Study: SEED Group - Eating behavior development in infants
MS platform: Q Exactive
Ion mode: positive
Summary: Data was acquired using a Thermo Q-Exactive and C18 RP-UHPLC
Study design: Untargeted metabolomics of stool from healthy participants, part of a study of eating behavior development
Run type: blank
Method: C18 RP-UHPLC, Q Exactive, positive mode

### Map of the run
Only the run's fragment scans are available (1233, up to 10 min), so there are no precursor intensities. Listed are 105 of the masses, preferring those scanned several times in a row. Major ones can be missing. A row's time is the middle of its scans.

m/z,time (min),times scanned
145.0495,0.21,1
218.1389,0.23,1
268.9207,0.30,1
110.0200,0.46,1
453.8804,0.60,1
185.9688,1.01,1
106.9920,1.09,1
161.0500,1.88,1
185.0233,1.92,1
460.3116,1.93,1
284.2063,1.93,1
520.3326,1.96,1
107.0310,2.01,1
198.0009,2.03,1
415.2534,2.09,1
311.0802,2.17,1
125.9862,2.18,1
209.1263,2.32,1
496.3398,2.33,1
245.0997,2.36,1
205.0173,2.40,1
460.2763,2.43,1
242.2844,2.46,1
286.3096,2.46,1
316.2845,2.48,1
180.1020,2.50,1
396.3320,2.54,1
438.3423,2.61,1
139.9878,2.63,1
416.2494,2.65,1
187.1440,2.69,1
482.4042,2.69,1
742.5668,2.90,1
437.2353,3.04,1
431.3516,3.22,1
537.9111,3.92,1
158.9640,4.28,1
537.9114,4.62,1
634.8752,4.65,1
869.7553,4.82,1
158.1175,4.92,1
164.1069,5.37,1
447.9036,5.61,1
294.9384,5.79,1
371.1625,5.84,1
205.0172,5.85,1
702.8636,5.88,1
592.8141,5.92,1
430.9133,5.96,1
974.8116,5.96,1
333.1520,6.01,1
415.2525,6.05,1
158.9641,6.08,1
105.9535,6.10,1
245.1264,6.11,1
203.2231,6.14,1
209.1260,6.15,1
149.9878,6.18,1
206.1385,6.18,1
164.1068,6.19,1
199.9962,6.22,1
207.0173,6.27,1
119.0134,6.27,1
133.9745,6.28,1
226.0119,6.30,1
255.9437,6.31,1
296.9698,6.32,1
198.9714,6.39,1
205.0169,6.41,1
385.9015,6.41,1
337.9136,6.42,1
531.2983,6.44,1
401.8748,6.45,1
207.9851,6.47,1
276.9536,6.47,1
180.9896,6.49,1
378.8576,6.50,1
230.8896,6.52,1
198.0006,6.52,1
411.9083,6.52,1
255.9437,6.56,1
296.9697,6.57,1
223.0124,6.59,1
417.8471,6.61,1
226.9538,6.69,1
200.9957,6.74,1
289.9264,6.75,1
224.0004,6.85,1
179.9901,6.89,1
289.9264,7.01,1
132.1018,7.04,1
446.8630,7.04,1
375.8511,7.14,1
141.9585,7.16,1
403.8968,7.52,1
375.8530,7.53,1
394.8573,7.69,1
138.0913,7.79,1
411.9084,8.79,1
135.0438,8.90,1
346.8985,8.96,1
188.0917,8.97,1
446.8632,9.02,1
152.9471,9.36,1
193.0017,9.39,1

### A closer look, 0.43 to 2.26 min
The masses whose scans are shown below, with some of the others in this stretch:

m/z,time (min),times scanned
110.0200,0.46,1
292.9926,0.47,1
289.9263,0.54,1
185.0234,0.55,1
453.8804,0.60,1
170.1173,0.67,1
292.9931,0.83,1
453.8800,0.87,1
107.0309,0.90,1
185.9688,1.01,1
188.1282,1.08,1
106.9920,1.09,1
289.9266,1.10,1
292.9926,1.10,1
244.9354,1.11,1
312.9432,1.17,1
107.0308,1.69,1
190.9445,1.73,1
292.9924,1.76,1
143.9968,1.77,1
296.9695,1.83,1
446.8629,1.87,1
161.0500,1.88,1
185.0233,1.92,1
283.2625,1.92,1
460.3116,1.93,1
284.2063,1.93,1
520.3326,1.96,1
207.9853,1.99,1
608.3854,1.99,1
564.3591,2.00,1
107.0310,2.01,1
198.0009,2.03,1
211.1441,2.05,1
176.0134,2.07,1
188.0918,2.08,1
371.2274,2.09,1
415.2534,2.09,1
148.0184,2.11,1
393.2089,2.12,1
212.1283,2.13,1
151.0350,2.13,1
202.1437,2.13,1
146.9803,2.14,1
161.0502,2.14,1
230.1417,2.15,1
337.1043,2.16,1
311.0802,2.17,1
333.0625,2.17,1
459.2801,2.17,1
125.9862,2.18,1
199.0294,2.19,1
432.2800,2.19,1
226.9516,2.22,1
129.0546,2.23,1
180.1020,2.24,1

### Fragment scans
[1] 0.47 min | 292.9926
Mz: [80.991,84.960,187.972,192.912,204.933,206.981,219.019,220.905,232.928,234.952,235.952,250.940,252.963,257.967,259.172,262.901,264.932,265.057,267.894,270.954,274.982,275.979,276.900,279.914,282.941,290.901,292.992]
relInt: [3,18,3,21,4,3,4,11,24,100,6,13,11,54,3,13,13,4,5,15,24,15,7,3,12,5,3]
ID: Likely inorganic or metal-containing ion. Confidence 0.80.

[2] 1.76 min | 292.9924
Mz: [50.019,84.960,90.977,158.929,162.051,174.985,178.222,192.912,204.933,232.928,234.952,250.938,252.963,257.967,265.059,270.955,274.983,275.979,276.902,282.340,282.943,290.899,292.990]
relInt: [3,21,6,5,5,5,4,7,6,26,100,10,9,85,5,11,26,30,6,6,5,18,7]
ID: Likely inorganic or metal-containing ion. Confidence 0.80.

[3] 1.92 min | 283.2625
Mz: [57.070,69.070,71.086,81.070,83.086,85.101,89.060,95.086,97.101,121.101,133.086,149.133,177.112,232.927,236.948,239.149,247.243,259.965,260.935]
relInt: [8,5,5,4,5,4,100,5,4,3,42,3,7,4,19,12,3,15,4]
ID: Ion formula C18H35O2+; adduct and structure open. Confidence 1.00.
Assigned peaks: 57.070: C4H9+ | 69.070: C5H9+ | 71.086: C5H11+ | 81.070: C6H9+ | 83.086: C6H11+ | 95.086: C7H11+ loss of C11H24O2 | 97.101: C7H13+ loss of C11H22O2

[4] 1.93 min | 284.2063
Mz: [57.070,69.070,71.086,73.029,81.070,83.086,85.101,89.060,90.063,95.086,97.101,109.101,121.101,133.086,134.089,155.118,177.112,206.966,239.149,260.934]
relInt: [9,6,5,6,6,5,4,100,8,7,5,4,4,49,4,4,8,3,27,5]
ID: Ion C12H30NO6+, likely [M+NH4]+ of C12H26O6; structure open. Confidence 0.94. Class: Organooxygen compounds.
Assigned peaks: 57.070: C4H9+ | 69.070: C5H9+ | 71.086: C5H11+ | 73.029: C3H5O2+ | 81.070: C6H9+ | 83.086: C6H11+ | 89.060: C4H9O2+ | 95.086: C7H11+ | 97.101: C7H13+ | 133.086: C6H13O3+ | 239.149: C10H23O6+ loss of C2H7N
Candidates for C12H26O6 [M+NH4]+, with the chance of each: 3,6,9,12,15-Pentaoxaheptadecan-1-ol, CCOCCOCCOCCOCCOCCO, p=16% | other, p=84%

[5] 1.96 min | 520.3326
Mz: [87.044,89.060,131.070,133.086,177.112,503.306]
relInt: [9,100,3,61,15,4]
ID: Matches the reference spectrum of undecaethylene glycol. Formula C22H46O12, ion [M+NH4]+, structure OCCOCCOCCOCCOCCOCCOCCOCCOCCOCCOCCO. Belongs to Organooxygen compounds.
Assigned peaks: 87.044: C4H7O2+ | 89.060: C4H9O2+ | 131.070: C6H11O3+ | 133.086: C6H13O3+ | 177.112: C8H17O4+ | 503.306: C22H47O12+ loss of NH3

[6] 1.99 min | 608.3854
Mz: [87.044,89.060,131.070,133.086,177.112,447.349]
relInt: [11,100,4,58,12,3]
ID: C26H54O14, [M+NH4]+: HO-PEG13-OH or an isomer (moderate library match). O(CCOCCOCCO)CCOCCOCCOCCOCCOCCOCCOCCOCCOCCO.
Assigned peaks: 87.044: C4H7O2+ | 89.060: C4H9O2+ | 133.086: C6H13O3+ | 177.112: C8H17O4+

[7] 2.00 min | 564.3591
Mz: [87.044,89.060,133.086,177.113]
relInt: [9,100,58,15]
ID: Formula C24H50O13, ion [M+NH4]+. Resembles dodecaethylene glycol (OCCOCCOCCOCCOCCOCCOCCOCCOCCOCCOCCOCCO) but not peak for peak; possibly an isomer. Class: Organic oxygen compounds / Organooxygen compounds.
Assigned peaks: 87.044: C4H7O2+ | 89.060: C4H9O2+ | 133.086: C6H13O3+ | 177.113: C8H17O4+

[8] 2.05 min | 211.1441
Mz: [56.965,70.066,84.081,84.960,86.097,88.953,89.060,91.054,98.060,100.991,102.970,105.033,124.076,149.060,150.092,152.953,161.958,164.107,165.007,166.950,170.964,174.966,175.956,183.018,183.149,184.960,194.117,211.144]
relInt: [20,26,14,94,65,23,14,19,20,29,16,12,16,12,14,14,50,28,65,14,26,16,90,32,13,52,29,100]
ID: Ion formula C11H19N2O2+; adduct and structure open. This scan alone may not settle the call. Much of the strong signal is not assigned to this ion.

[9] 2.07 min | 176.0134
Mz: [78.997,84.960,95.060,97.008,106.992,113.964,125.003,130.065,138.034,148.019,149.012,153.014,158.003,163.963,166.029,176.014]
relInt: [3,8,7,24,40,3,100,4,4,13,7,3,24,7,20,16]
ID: Likely calcium adduct ion: CaC6H6N3O+. Confidence 0.83.

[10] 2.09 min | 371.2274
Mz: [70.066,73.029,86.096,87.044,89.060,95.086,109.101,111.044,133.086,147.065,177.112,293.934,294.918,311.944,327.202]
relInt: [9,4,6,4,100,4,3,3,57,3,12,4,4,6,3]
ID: Likely Octaethylene glycol, OCCOCCOCCOCCOCCOCCOCCOCCO (C16H34O9, [M+H]+). Confidence 0.89. Class: Organooxygen compounds.
Assigned peaks: 87.044: C4H7O2+ | 89.060: C4H9O2+ | 95.086: C7H11+ | 133.086: C6H13O3+ | 177.112: C8H17O4+ loss of C8H18O5
Candidates for C16H34O9 [M+H]+, with the chance of each: Octaethylene glycol, OCCOCCOCCOCCOCCOCCOCCOCCO, p=89% | other, p=11%

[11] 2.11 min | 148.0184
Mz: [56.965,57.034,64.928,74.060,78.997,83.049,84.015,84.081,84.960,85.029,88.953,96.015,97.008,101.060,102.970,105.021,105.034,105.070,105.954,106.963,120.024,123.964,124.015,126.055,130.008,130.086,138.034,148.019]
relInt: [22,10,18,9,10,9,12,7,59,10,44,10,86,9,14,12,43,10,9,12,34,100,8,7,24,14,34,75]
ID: Likely inorganic or metal-containing ion. This scan alone may not settle the call. Confidence 0.78.

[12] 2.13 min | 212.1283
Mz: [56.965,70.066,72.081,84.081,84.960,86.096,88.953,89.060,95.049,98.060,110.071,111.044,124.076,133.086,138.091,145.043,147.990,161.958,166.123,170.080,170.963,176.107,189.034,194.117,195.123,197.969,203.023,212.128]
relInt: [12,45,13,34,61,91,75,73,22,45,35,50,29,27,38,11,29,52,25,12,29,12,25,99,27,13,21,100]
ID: Ion formula C11H18NO3+; adduct and structure open. Confidence 1.00.
Assigned peaks: 70.066: C4H8N+ loss of C7H10O3 | 72.081: C4H10N+ loss of C7H8O3 | 84.081: C5H10N+ loss of C6H8O3 | 86.096: C5H12N+ loss of C6H6O3 | 95.049: C6H7O+ loss of C5H11NO2 | 98.060: C5H8NO+ loss of C6H10O2 | 111.044: C6H7O2+ loss of C5H11NO | 124.076: C7H10NO+ loss of C4H8O2 | 138.091: C8H12NO+ loss of C3H6O2 | 166.123: C10H16NO+ loss of CH2O2 | 176.107: C11H14NO+ loss of 2 H2O | 194.117: C11H16NO2+ loss of H2O | 212.128: C11H18NO3+ (precursor)

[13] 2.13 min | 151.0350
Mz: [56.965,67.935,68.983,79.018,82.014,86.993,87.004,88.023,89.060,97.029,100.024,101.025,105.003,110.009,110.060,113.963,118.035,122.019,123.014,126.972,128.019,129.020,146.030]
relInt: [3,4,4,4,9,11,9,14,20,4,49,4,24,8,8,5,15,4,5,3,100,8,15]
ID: Likely magnesium adduct ion: MgC5H7N2O2+. This scan alone may not settle the call. Confidence 0.77.

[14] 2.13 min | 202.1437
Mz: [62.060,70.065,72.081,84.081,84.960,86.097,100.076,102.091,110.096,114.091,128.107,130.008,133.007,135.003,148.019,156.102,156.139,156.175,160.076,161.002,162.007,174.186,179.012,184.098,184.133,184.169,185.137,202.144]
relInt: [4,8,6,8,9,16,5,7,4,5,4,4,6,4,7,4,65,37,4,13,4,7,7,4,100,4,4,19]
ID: Best ion formula, uncertain: C10H20NO3+. Confidence 0.88.
Assigned peaks: 70.065: C4H8N+ loss of C6H12O3 | 72.081: C4H10N+ loss of C6H10O3 | 84.081: C5H10N+ loss of C5H10O3 | 86.097: C5H12N+ loss of C5H8O3 | 100.076: C5H10NO+ loss of C5H10O2 | 102.091: C5H12NO+ loss of C5H8O2 | 114.091: C6H12NO+ loss of C4H8O2 | 128.107: C7H14NO+ loss of C3H6O2 | 156.102: C8H14NO2+ loss of C2H6O | 156.139: C9H18NO+ loss of CH2O2 | 184.133: C10H18NO2+ loss of H2O | 202.144: C10H20NO3+ (precursor)

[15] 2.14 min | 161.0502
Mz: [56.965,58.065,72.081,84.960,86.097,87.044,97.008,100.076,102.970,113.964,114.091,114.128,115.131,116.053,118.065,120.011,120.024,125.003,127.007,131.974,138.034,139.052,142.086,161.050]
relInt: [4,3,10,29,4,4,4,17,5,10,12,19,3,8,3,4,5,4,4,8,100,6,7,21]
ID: Fragments with one fitting formula: 100.076 C5H10NO+.

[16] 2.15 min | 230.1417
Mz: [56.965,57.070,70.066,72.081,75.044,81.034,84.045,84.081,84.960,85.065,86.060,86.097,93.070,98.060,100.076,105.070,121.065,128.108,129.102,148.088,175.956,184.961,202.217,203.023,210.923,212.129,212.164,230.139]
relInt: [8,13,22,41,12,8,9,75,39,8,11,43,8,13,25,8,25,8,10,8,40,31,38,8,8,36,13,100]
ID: Fragments with one fitting formula: 93.070 C7H9+, 86.097 C5H12N+, 84.081 C5H10N+, 72.081 C4H10N+, 70.066 C4H8N+, 57.070 C4H9+. Possible markers: 86.097 (leucine or isoleucine immonium), 84.081 (lysine or pipecolate immonium), 70.066 (proline immonium).

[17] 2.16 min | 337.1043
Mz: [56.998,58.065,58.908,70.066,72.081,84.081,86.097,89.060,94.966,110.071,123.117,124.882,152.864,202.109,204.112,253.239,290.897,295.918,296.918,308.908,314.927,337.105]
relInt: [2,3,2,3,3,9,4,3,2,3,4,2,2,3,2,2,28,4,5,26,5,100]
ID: Fragments with one fitting formula: 123.117 C9H15+, 110.071 C5H8N3+, 89.060 C4H9O2+, 86.097 C5H12N+, 84.081 C5H10N+, 72.081 C4H10N+, 70.066 C4H8N+, 58.065 C3H8N+, 56.998 C2HO2+. Possible markers: 86.097 (leucine or isoleucine immonium), 84.081 (lysine or pipecolate immonium).

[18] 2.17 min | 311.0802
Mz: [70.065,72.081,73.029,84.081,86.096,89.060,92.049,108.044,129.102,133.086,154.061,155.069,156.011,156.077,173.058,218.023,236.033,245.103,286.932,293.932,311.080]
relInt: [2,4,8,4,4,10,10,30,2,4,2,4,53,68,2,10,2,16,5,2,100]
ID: C12H14N4O4S, seen as [M+H]+. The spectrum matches Sulfadimethoxine, COc1cc(NS(=O)(=O)c2ccc(N)cc2)nc(OC)n1 (MSI level 2). Alternative with the same formula: Sulfadoxine (COc1ncnc(NS(=O)(=O)c2ccc(N)cc2)c1OC). Class: Benzene and substituted derivatives.
Assigned peaks: 92.049: C6H6N+ | 108.044: C6H6NO+ | 154.061: C6H8N3O2+ loss of C6H7NO2S | 156.011: C6H6NO2S+ loss of C6H9N3O2 | 156.077: C6H10N3O2+ loss of C6H5NO2S | 218.023: C6H8N3O4S+ loss of C6H7N | 245.103: C12H13N4O2+ loss of H2O2S | 311.080: C12H15N4O4S+ (precursor)

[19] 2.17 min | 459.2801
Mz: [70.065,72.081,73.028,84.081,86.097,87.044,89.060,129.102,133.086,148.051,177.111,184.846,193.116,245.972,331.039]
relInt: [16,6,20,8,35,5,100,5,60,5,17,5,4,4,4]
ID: Fragments with one fitting formula: 133.086 C6H13O3+, 89.060 C4H9O2+, 87.044 C4H7O2+, 86.097 C5H12N+, 84.081 C5H10N+, 73.028 C3H5O2+, 72.081 C4H10N+, 70.065 C4H8N+. Possible markers: 133.086 (polyethylene glycol unit), 89.060 (polyethylene glycol unit), 86.097 (leucine or isoleucine immonium). Candidate ion formulas, none certain: C21H39N4O7+ 0.12.

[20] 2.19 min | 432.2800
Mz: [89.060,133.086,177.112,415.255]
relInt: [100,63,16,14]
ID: Likely Nonaethylene glycol, OCCOCCOCCOCCOCCOCCOCCOCCOCCO (C18H38O10, [M+NH4]+). Confidence 0.87. Class: Organooxygen compounds.
Assigned peaks: 89.060: C4H9O2+ | 133.086: C6H13O3+ | 177.112: C8H17O4+ | 415.255: C18H39O10+ loss of NH3
Candidates for C18H38O10 [M+NH4]+, with the chance of each: Nonaethylene glycol, OCCOCCOCCOCCOCCOCCOCCOCCOCCO, p=87% | other, p=13%

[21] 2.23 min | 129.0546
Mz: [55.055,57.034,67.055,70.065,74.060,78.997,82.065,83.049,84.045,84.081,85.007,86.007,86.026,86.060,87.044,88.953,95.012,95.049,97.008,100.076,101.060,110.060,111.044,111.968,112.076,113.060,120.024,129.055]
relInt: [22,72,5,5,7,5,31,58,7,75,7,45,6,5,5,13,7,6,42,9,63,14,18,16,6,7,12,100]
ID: Precursor loses H2O to 111.044, CO to 101.060, CH2O2 to 83.049, C2H2O3 to 55.055. Fragments with one fitting formula: 111.044 C6H7O2+, 101.060 C5H9O2+, 95.049 C6H7O+, 87.044 C4H7O2+, 84.045 C4H6NO+, 83.049 C5H7O+, 67.055 C5H7+, 57.034 C3H5O+, 55.055 C4H7+.

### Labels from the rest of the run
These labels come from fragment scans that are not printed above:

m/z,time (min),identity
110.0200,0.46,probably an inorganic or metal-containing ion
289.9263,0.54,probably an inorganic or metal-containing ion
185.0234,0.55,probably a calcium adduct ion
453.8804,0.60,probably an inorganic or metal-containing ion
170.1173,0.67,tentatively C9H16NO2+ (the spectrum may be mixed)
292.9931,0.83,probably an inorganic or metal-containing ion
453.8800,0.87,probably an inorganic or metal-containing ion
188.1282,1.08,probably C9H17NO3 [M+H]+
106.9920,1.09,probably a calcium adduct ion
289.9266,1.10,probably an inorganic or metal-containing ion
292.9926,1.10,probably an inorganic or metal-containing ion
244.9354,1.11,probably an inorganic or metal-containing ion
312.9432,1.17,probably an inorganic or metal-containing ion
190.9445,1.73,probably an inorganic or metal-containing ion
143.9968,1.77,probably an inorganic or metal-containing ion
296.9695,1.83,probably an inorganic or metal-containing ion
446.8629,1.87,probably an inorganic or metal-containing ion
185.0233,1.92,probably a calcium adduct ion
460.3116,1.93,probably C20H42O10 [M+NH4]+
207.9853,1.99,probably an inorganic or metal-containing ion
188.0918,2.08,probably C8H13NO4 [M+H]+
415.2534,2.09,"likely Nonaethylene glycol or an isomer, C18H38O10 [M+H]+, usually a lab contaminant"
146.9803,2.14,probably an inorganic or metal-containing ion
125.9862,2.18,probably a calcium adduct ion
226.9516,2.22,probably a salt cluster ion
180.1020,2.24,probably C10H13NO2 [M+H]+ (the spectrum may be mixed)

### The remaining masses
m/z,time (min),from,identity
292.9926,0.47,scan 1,probably an inorganic or metal-containing ion
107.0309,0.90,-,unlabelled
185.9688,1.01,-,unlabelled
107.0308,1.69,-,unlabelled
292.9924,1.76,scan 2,probably an inorganic or metal-containing ion
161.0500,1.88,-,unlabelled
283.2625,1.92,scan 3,C18H35O2+
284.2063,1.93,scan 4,probably C12H26O6 [M+NH4]+
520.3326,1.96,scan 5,"putatively undecaethylene glycol, C22H46O12 [M+NH4]+, usually a lab contaminant"
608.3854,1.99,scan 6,"tentatively HO-PEG13-OH or an isomer, C26H54O14 [M+NH4]+, usually a lab contaminant"
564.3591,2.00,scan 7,"tentatively dodecaethylene glycol or an isomer, C24H50O13 [M+NH4]+, usually a lab contaminant"
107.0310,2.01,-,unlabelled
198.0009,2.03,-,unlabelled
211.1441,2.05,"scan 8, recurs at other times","probably C11H19N2O2+ (the spectrum may be mixed) (perhaps background, or a peak's tail)"
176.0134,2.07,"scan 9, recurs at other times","probably a calcium adduct ion (perhaps background, or a peak's tail)"
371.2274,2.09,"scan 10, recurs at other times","likely Octaethylene glycol, C16H34O9 [M+H]+, usually a lab contaminant (perhaps background, or a peak's tail)"
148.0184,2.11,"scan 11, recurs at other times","probably an inorganic or metal-containing ion (perhaps background, or a peak's tail)"
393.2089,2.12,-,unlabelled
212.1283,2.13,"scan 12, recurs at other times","C11H18NO3+ (perhaps background, or a peak's tail)"
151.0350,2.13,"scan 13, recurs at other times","probably a magnesium adduct ion (perhaps background, or a peak's tail)"
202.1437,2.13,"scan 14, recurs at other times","tentatively C10H20NO3+ (perhaps background, or a peak's tail)"
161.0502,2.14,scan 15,unlabelled
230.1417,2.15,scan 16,unlabelled
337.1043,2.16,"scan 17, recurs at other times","unlabelled (perhaps background, or a peak's tail)"
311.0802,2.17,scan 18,"putatively Sulfadimethoxine or an isomer, C12H14N4O4S [M+H]+, often an added standard"
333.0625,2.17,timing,"probably [M+Na]+ of the molecule that gives 311.0802 (putatively Sulfadimethoxine or an isomer), often an added standard"
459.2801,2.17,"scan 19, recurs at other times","unlabelled (perhaps background, or a peak's tail)"
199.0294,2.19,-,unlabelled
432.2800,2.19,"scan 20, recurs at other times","likely Nonaethylene glycol, C18H38O10 [M+NH4]+, usually a lab contaminant (perhaps background, or a peak's tail)"
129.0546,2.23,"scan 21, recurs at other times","unlabelled (perhaps background, or a peak's tail)"

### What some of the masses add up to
- At 2.17 min, 2 masses probably come from one molecule, putatively Sulfadimethoxine or an isomer (C12H14N4O4S), often an added standard: 311.0802 [M+H]+ and 333.0625 [M+Na]+.